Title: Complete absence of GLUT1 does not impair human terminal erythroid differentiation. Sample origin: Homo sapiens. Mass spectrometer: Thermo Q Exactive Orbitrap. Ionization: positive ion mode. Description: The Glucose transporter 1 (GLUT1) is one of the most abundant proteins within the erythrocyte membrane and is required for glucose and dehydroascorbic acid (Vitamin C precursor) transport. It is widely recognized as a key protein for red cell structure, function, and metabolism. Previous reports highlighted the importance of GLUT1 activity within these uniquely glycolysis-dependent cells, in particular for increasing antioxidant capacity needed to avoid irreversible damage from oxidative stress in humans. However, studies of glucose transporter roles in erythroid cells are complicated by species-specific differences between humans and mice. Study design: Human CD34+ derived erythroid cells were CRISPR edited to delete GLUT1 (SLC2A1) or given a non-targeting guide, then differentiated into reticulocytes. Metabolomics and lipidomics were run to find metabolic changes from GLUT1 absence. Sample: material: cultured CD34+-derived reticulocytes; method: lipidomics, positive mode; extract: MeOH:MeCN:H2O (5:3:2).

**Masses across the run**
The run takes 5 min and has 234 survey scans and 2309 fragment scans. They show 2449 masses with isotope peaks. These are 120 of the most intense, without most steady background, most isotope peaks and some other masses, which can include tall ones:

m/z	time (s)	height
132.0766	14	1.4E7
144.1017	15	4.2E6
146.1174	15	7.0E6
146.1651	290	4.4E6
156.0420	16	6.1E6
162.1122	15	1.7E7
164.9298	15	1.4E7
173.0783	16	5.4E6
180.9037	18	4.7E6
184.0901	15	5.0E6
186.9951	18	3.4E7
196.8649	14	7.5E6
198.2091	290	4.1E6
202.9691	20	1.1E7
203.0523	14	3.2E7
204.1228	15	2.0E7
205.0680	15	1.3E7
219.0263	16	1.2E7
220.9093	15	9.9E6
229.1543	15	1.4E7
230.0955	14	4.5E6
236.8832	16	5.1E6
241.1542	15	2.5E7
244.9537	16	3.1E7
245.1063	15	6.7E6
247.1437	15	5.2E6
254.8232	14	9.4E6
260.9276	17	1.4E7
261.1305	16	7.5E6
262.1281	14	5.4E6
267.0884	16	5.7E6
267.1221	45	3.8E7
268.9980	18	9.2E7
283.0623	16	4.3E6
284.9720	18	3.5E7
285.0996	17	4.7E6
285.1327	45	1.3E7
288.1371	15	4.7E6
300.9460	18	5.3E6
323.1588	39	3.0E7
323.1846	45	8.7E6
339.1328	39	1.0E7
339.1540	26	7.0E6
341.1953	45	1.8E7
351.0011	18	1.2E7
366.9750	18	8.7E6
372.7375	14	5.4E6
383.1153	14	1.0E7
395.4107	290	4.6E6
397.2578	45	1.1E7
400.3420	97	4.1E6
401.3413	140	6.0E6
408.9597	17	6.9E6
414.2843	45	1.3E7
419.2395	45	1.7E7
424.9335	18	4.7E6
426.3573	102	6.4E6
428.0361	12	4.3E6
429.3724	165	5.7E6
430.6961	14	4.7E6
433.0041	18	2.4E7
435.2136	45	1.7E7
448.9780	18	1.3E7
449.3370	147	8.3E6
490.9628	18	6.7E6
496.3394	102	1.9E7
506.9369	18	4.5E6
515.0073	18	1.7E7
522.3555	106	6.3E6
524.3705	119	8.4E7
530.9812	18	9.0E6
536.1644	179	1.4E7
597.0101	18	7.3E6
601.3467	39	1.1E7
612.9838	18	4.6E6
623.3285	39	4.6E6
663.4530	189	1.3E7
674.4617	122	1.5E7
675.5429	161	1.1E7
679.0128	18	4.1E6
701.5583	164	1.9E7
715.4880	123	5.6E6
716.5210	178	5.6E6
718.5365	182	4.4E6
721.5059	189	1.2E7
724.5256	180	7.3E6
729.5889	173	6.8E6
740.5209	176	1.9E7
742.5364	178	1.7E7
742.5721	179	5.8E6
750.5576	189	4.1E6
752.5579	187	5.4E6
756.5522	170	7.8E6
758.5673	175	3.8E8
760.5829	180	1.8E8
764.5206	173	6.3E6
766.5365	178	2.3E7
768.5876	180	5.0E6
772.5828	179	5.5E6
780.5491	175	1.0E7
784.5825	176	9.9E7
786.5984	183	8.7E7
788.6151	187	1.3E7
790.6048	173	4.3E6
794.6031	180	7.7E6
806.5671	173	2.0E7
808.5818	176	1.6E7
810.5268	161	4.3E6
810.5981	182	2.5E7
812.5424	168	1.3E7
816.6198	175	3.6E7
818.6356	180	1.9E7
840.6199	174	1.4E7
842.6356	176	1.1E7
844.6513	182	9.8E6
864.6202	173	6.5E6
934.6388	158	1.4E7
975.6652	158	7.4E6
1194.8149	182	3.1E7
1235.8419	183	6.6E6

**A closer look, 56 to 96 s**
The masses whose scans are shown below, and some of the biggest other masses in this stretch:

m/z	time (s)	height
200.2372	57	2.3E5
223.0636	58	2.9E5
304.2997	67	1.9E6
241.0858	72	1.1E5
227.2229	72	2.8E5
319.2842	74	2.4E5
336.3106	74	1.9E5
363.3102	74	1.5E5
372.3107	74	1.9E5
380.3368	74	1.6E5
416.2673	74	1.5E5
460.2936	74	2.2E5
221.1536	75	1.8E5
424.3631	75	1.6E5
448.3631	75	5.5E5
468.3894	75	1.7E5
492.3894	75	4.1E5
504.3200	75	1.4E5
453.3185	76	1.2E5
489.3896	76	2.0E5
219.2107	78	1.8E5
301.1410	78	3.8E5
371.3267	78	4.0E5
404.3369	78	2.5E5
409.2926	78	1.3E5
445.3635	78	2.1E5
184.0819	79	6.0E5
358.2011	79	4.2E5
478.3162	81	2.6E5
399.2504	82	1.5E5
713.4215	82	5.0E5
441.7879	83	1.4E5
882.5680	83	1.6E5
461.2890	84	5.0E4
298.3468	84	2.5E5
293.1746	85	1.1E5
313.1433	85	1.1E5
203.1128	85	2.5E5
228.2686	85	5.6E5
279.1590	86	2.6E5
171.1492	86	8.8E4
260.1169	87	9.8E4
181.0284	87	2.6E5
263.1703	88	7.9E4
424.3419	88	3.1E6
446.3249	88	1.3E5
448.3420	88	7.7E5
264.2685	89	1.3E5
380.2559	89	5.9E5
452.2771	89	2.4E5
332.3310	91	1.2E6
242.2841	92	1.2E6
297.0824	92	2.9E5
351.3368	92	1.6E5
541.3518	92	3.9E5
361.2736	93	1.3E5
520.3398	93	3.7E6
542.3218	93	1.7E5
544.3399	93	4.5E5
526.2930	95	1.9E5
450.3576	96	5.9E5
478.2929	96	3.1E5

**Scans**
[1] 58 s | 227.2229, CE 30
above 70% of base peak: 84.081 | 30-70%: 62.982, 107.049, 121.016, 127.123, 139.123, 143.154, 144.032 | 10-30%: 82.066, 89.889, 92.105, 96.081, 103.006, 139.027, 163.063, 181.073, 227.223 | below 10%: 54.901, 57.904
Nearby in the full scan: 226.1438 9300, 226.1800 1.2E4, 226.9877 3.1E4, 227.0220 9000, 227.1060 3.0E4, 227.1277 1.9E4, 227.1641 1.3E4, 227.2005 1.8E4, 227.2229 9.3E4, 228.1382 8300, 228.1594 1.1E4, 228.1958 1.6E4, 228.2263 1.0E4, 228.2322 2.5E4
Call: Tentative composition C12H27N4+. The spectrum may be mixed.

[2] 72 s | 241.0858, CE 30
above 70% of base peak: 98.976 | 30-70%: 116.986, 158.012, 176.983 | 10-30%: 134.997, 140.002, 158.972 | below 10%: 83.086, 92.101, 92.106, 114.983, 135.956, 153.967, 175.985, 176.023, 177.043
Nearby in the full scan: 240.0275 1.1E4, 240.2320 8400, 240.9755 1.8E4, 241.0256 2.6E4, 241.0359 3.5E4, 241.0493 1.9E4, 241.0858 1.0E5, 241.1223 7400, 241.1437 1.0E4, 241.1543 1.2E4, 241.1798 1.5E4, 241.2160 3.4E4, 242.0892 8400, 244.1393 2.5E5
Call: Probably not a sample metabolite as such: calcium adduct ion, CaC9H17N2O3+. Confidence 0.76. The spectrum may be mixed.

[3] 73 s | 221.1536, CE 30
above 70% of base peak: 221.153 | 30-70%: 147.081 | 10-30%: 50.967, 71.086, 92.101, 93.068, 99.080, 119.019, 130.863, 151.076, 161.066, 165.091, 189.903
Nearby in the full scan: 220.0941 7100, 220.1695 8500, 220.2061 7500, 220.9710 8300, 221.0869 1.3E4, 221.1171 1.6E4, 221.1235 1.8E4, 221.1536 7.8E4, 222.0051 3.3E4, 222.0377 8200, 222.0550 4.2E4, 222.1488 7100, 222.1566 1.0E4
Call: Composition C14H21O2+; not identified further.

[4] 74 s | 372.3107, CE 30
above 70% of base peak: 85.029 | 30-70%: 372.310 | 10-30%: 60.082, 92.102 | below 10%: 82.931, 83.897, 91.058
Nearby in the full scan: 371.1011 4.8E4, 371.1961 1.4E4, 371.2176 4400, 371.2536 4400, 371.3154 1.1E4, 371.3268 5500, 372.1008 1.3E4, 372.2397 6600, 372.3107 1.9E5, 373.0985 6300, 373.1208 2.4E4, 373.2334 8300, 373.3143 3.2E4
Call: Fragment formulas: 85.029 C4H5O2+, 60.082 C3H10N+. Composition C21H42NO4+; not identified further. Confidence 0.99.

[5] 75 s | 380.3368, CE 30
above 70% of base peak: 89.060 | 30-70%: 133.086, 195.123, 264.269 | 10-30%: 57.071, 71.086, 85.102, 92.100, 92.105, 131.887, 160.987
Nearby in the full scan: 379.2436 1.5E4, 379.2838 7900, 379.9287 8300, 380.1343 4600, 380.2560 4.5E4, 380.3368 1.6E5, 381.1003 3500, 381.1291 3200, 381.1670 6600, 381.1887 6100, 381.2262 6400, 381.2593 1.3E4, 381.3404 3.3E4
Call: Fragment formulas: 264.269 C18H34N+, 195.123 C8H19O5+, 71.086 C5H11+. Composition C20H46NO5+; not identified further. Confidence 0.98.

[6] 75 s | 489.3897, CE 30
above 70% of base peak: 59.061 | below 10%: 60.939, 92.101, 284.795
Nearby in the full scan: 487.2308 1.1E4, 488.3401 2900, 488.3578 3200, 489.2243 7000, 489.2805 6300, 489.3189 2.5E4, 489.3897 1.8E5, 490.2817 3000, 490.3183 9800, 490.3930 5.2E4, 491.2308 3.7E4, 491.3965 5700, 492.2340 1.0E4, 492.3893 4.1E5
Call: Composition C26H53N2O6+; not identified further. This ion alone may not settle the call. Confidence 0.92.

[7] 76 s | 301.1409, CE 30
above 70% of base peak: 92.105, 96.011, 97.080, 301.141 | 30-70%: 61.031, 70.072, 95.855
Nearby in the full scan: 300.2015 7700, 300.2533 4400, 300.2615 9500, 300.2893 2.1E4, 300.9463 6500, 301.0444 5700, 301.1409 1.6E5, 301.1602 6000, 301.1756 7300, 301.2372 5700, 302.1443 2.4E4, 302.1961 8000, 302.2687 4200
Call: Composition C16H22NaO4+; not identified further. This ion alone may not settle the call. Some main peaks are unassigned, so the spectrum may be mixed.

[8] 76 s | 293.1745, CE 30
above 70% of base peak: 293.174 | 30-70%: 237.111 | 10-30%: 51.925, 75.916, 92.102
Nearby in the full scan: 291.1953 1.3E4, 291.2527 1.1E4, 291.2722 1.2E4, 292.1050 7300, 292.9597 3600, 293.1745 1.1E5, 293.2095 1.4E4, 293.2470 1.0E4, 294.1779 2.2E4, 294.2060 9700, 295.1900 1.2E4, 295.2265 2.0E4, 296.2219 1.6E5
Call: Composition C17H25O4+; not identified further. A better scan would help confirm this.

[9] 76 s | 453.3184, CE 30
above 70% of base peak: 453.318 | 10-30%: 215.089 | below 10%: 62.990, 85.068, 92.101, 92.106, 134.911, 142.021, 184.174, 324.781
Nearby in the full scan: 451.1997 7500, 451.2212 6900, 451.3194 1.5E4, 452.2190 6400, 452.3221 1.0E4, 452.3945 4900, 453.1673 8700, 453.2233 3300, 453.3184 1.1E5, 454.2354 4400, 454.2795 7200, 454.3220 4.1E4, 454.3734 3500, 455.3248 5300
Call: Tentative composition C24H46NaO6+.

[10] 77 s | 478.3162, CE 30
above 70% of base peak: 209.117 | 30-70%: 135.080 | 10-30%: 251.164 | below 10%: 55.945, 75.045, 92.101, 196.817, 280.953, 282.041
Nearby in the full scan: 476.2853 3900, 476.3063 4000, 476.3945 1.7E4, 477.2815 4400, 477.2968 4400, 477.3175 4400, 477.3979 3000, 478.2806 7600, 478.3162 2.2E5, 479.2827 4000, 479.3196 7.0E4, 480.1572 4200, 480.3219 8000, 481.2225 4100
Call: Assigned product ions: 209.117 C12H17O3+, 135.080 C9H11O+, 75.045 C3H7O2+. [M+NH4]+ of C27H40O6; best candidate, uncertain: CC(C)OCC(O)COc1ccc(C(C)(C)c2ccc(OCC(O)COC(C)C)cc2)cc1. Confidence 0.59.
Candidates for C27H40O6 [M+NH4]+, with the chance of each:
CC(C)OCC(O)COc1ccc(C(C)(C)c2ccc(OCC(O)COC(C)C)cc2)cc1, p=0.59
not listed, p=0.41

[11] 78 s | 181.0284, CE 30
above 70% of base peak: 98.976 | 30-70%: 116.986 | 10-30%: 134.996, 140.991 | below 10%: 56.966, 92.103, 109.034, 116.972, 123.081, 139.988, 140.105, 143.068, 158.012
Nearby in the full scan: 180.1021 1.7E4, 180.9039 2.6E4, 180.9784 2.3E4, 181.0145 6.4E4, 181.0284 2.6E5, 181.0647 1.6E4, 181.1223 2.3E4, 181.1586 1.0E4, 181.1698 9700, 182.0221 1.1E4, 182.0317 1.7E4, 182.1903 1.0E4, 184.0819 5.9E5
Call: Probably not a sample metabolite as such: calcium adduct ion, CaC6H9N2O2+. Confidence 0.89.

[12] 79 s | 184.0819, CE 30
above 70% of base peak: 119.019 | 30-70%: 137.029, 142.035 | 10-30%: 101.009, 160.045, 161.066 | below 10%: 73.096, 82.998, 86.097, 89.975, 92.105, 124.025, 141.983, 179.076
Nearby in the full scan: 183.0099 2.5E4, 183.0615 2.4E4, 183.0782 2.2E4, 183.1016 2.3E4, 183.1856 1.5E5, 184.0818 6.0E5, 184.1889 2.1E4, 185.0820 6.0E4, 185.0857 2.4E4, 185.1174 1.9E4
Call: Probably not a sample metabolite as such: magnesium adduct ion, MgC7H14NO3+. Confidence 0.67.

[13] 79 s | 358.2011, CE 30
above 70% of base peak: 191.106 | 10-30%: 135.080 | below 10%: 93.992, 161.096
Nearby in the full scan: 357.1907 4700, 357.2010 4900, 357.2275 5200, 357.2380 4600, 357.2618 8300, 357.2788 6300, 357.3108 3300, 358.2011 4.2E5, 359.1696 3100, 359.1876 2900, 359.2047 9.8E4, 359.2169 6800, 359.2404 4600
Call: [M+NH4]+ of C21H24O4, probably Bisphenol A diglycidyl ether, CC(C)(c1ccc(OCC2CO2)cc1)c1ccc(OCC2CO2)cc1. Confidence 0.89. Likely class: Benzene and substituted derivatives.
Candidates for C21H24O4 [M+NH4]+, with the chance of each:
Bisphenol A diglycidyl ether, CC(C)(c1ccc(OCC2CO2)cc1)c1ccc(OCC2CO2)cc1, p=0.89
not listed, p=0.11

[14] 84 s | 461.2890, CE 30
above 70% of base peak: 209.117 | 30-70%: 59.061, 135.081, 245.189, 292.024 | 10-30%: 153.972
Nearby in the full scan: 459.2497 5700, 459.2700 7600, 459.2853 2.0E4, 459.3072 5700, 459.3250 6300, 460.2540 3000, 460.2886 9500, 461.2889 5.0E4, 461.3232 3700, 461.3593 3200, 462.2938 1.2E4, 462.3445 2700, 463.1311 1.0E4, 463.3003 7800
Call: Tentative composition C27H41O6+. This ion alone may not settle the call. Confidence 0.64.

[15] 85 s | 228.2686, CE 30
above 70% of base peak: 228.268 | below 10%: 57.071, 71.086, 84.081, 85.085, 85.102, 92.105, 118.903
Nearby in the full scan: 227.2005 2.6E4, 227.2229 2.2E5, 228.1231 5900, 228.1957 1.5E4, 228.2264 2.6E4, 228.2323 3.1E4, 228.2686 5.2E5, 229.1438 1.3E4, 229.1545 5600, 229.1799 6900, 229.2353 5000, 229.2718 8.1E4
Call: Composition C15H34N+; not identified further. Confidence 1.00. Likely class: Organonitrogen compounds.

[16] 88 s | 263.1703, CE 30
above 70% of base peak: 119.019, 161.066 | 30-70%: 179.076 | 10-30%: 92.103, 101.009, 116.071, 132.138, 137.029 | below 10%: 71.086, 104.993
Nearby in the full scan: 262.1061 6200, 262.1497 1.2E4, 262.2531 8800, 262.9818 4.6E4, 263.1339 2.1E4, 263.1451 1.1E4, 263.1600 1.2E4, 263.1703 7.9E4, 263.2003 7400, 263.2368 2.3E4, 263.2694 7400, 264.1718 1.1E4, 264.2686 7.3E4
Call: No annotation. The spectrum may be mixed.

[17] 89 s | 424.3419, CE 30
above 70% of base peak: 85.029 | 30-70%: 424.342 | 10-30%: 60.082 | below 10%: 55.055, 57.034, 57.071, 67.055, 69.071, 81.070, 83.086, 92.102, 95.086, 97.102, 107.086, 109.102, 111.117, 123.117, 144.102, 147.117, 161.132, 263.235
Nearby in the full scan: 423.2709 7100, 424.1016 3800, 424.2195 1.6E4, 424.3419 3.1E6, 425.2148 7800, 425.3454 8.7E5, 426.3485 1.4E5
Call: Composition C25H46NO4+; not identified further. Confidence 1.00.

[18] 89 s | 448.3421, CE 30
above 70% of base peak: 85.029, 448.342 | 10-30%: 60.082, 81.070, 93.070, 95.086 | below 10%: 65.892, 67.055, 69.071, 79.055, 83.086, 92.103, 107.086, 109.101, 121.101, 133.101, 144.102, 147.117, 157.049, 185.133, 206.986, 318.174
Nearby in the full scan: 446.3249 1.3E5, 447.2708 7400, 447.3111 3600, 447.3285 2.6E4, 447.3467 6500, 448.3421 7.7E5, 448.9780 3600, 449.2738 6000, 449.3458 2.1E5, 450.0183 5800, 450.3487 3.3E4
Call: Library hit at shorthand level: CAR 20:4 | C27H45NO4 | [M+H]+.

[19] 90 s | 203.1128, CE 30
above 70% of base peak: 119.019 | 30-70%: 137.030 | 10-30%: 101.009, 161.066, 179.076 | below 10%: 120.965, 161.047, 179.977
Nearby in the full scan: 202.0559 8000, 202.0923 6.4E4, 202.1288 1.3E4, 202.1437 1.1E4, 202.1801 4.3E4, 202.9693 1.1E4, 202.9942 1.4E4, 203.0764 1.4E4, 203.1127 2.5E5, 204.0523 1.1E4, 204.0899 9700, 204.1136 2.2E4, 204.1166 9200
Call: Probably not a sample metabolite as such: magnesium adduct ion, MgC8H19O4+. Confidence 0.80.

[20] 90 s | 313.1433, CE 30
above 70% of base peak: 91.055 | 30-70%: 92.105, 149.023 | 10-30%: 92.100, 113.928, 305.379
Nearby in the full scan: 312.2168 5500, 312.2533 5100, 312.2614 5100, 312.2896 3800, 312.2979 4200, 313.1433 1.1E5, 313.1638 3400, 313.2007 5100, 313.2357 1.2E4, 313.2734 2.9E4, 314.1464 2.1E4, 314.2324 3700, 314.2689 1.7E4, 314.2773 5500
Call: Tentatively Benzyl butyl phthalate, CCCCOC(=O)c1ccccc1C(=O)OCc1ccccc1 or a related isomer (C19H20O4, [M+H]+). A better scan would help confirm this. Confidence 0.56.
Candidates for C19H20O4 [M+H]+, with the chance of each:
Benzyl butyl phthalate, CCCCOC(=O)c1ccccc1C(=O)OCc1ccccc1, p=0.42
not listed, p=0.58

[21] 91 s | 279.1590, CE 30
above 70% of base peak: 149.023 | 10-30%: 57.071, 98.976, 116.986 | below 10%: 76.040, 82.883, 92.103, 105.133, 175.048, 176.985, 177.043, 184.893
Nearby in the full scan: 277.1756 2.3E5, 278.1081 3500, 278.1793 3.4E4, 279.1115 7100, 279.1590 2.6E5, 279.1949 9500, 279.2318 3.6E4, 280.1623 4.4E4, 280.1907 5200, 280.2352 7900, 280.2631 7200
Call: [M+H]+ of C16H22O4; best candidate, uncertain: MEHP, CCCCC(CC)COC(=O)c1ccccc1C(=O)O. Confidence 0.54.
Candidates for C16H22O4 [M+H]+, with the chance of each:
MEHP, CCCCC(CC)COC(=O)c1ccccc1C(=O)O, p=0.54
Dibutyl phthalate, CCCCOC(=O)c1ccccc1C(=O)OCCCC, p=0.08
Octyl hydrogen phthalate, CCCCCCCCOC(=O)c1ccccc1C(=O)O, p=0.06
Diisobutyl phthalate, CC(C)COC(=O)c1ccccc1C(=O)OCC(C)C, p=0.04
not listed, p=0.28

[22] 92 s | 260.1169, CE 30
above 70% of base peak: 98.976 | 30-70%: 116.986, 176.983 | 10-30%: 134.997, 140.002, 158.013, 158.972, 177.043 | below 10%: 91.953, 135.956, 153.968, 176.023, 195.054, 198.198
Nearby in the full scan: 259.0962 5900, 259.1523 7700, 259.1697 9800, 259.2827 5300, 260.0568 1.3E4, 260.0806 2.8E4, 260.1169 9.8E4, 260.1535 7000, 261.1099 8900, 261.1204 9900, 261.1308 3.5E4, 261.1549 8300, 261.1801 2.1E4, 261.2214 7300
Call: Probably not a sample metabolite as such: calcium adduct ion, CaC10H22NO4+. Confidence 0.93.

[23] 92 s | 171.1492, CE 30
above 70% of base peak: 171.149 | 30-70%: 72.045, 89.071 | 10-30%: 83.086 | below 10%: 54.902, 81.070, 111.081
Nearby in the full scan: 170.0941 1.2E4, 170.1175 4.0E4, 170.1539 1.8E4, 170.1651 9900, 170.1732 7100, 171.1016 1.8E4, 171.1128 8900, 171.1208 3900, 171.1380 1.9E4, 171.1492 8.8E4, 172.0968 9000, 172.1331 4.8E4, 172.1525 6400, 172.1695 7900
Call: Ion C9H19N2O+, likely [M+H]+ of C9H18N2O; structure open. Confidence 0.88.
Candidates for C9H18N2O [M+H]+, with the chance of each:
3-Cyclohexyl-1,1-dimethylurea, CN(C)C(=O)NC1CCCCC1, p=0.14
not listed, p=0.86

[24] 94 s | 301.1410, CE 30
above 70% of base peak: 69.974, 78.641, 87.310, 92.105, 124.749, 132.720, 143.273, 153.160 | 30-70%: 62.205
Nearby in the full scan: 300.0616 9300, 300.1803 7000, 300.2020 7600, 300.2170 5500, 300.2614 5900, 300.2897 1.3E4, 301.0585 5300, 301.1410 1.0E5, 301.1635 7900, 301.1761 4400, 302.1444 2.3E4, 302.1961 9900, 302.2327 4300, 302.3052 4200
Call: Composition C16H22NaO4+; not identified further. This ion alone may not settle the call. Some main peaks are unassigned, so the spectrum may be mixed.

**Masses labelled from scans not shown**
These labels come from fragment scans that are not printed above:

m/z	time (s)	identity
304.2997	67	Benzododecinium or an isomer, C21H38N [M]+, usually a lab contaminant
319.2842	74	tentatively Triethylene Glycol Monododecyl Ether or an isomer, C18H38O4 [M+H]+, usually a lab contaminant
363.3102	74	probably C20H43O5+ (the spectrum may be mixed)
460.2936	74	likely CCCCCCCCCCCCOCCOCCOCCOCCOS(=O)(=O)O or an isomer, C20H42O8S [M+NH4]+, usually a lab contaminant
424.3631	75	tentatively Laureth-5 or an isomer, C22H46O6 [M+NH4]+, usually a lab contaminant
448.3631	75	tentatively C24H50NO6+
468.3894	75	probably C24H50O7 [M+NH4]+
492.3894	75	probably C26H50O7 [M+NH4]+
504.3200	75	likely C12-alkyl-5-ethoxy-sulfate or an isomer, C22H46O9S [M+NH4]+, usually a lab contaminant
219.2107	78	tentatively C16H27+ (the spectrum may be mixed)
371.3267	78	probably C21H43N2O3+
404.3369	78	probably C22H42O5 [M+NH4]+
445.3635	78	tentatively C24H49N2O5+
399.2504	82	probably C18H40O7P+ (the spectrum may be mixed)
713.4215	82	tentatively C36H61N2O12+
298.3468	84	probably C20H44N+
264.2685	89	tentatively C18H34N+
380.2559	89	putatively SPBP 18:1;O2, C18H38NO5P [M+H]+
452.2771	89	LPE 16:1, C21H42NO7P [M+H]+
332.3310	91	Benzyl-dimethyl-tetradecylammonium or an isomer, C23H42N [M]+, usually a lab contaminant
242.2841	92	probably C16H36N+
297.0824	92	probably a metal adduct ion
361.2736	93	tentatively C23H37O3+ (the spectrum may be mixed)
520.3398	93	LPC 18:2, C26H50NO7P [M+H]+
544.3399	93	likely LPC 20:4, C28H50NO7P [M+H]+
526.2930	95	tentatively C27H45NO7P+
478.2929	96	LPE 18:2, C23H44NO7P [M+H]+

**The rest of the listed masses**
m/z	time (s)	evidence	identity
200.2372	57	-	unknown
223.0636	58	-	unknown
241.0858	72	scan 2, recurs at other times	probably a calcium adduct ion (perhaps background, or a peak's tail)
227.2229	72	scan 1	tentatively C12H27N4+ (the spectrum may be mixed)
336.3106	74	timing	probably [M+NH4]+ of the molecule that gives 319.2842 (tentatively Triethylene Glycol Monododecyl Ether or an isomer), usually a lab contaminant
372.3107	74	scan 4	C21H42NO4+
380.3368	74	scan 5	C20H46NO5+
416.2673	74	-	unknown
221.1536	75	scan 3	probably C14H21O2+
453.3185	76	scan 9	tentatively C24H46NaO6+
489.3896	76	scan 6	probably C26H53N2O6+
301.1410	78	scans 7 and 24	probably C16H22NaO4+ (the spectrum may be mixed)
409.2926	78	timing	probably [M+Na]+ of the molecule that gives 404.3369 (C22H42O5)
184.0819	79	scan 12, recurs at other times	probably a magnesium adduct ion (perhaps background, or a peak's tail)
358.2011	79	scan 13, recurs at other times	likely Bisphenol A diglycidyl ether, C21H24O4 [M+NH4]+, usually a lab contaminant (perhaps background, or a peak's tail)
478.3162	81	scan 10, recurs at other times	tentatively CC(C)OCC(O)COc1ccc(C(C)(C)c2ccc(OCC(O)COC(C)C)cc2)cc1, C27H40O6 [M+NH4]+, usually a lab contaminant (perhaps background, or a peak's tail)
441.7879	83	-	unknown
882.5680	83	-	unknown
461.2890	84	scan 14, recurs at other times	tentatively C27H41O6+ (perhaps background, or a peak's tail)
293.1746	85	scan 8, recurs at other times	probably C17H25O4+ (perhaps background, or a peak's tail)
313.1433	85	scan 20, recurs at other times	tentatively Benzyl butyl phthalate or an isomer, C19H20O4 [M+H]+, usually a lab contaminant (perhaps background, or a peak's tail)
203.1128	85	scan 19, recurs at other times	probably a magnesium adduct ion (perhaps background, or a peak's tail)
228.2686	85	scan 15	C15H34N+
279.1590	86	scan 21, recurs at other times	tentatively MEHP, C16H22O4 [M+H]+, usually a lab contaminant (perhaps background, or a peak's tail)
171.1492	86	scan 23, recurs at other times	probably C9H18N2O [M+H]+ (perhaps background, or a peak's tail)
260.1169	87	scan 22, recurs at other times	probably a calcium adduct ion (perhaps background, or a peak's tail)
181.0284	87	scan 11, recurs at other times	probably a calcium adduct ion (perhaps background, or a peak's tail)
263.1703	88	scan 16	unknown
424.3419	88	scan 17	C25H46NO4+
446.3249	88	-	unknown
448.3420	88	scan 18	putatively CAR 20:4, C27H45NO4 [M+H]+
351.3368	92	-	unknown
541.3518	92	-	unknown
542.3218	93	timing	probably [M+Na]+ of the molecule that gives 520.3398 (LPC 18:2)
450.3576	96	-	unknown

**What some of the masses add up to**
- At 74 s, 2 masses probably come from one molecule, tentatively Triethylene Glycol Monododecyl Ether or an isomer (C18H38O4), usually a lab contaminant: 319.2842 [M+H]+ and 336.3106 [M+NH4]+.
- At 78 s, 2 masses probably come from one molecule, C22H42O5: 404.3369 [M+NH4]+ and 409.2926 [M+Na]+.
- At 93 s, 2 masses probably come from one molecule, LPC 18:2 (C26H50NO7P): 520.3398 [M+H]+ and 542.3218 [M+Na]+.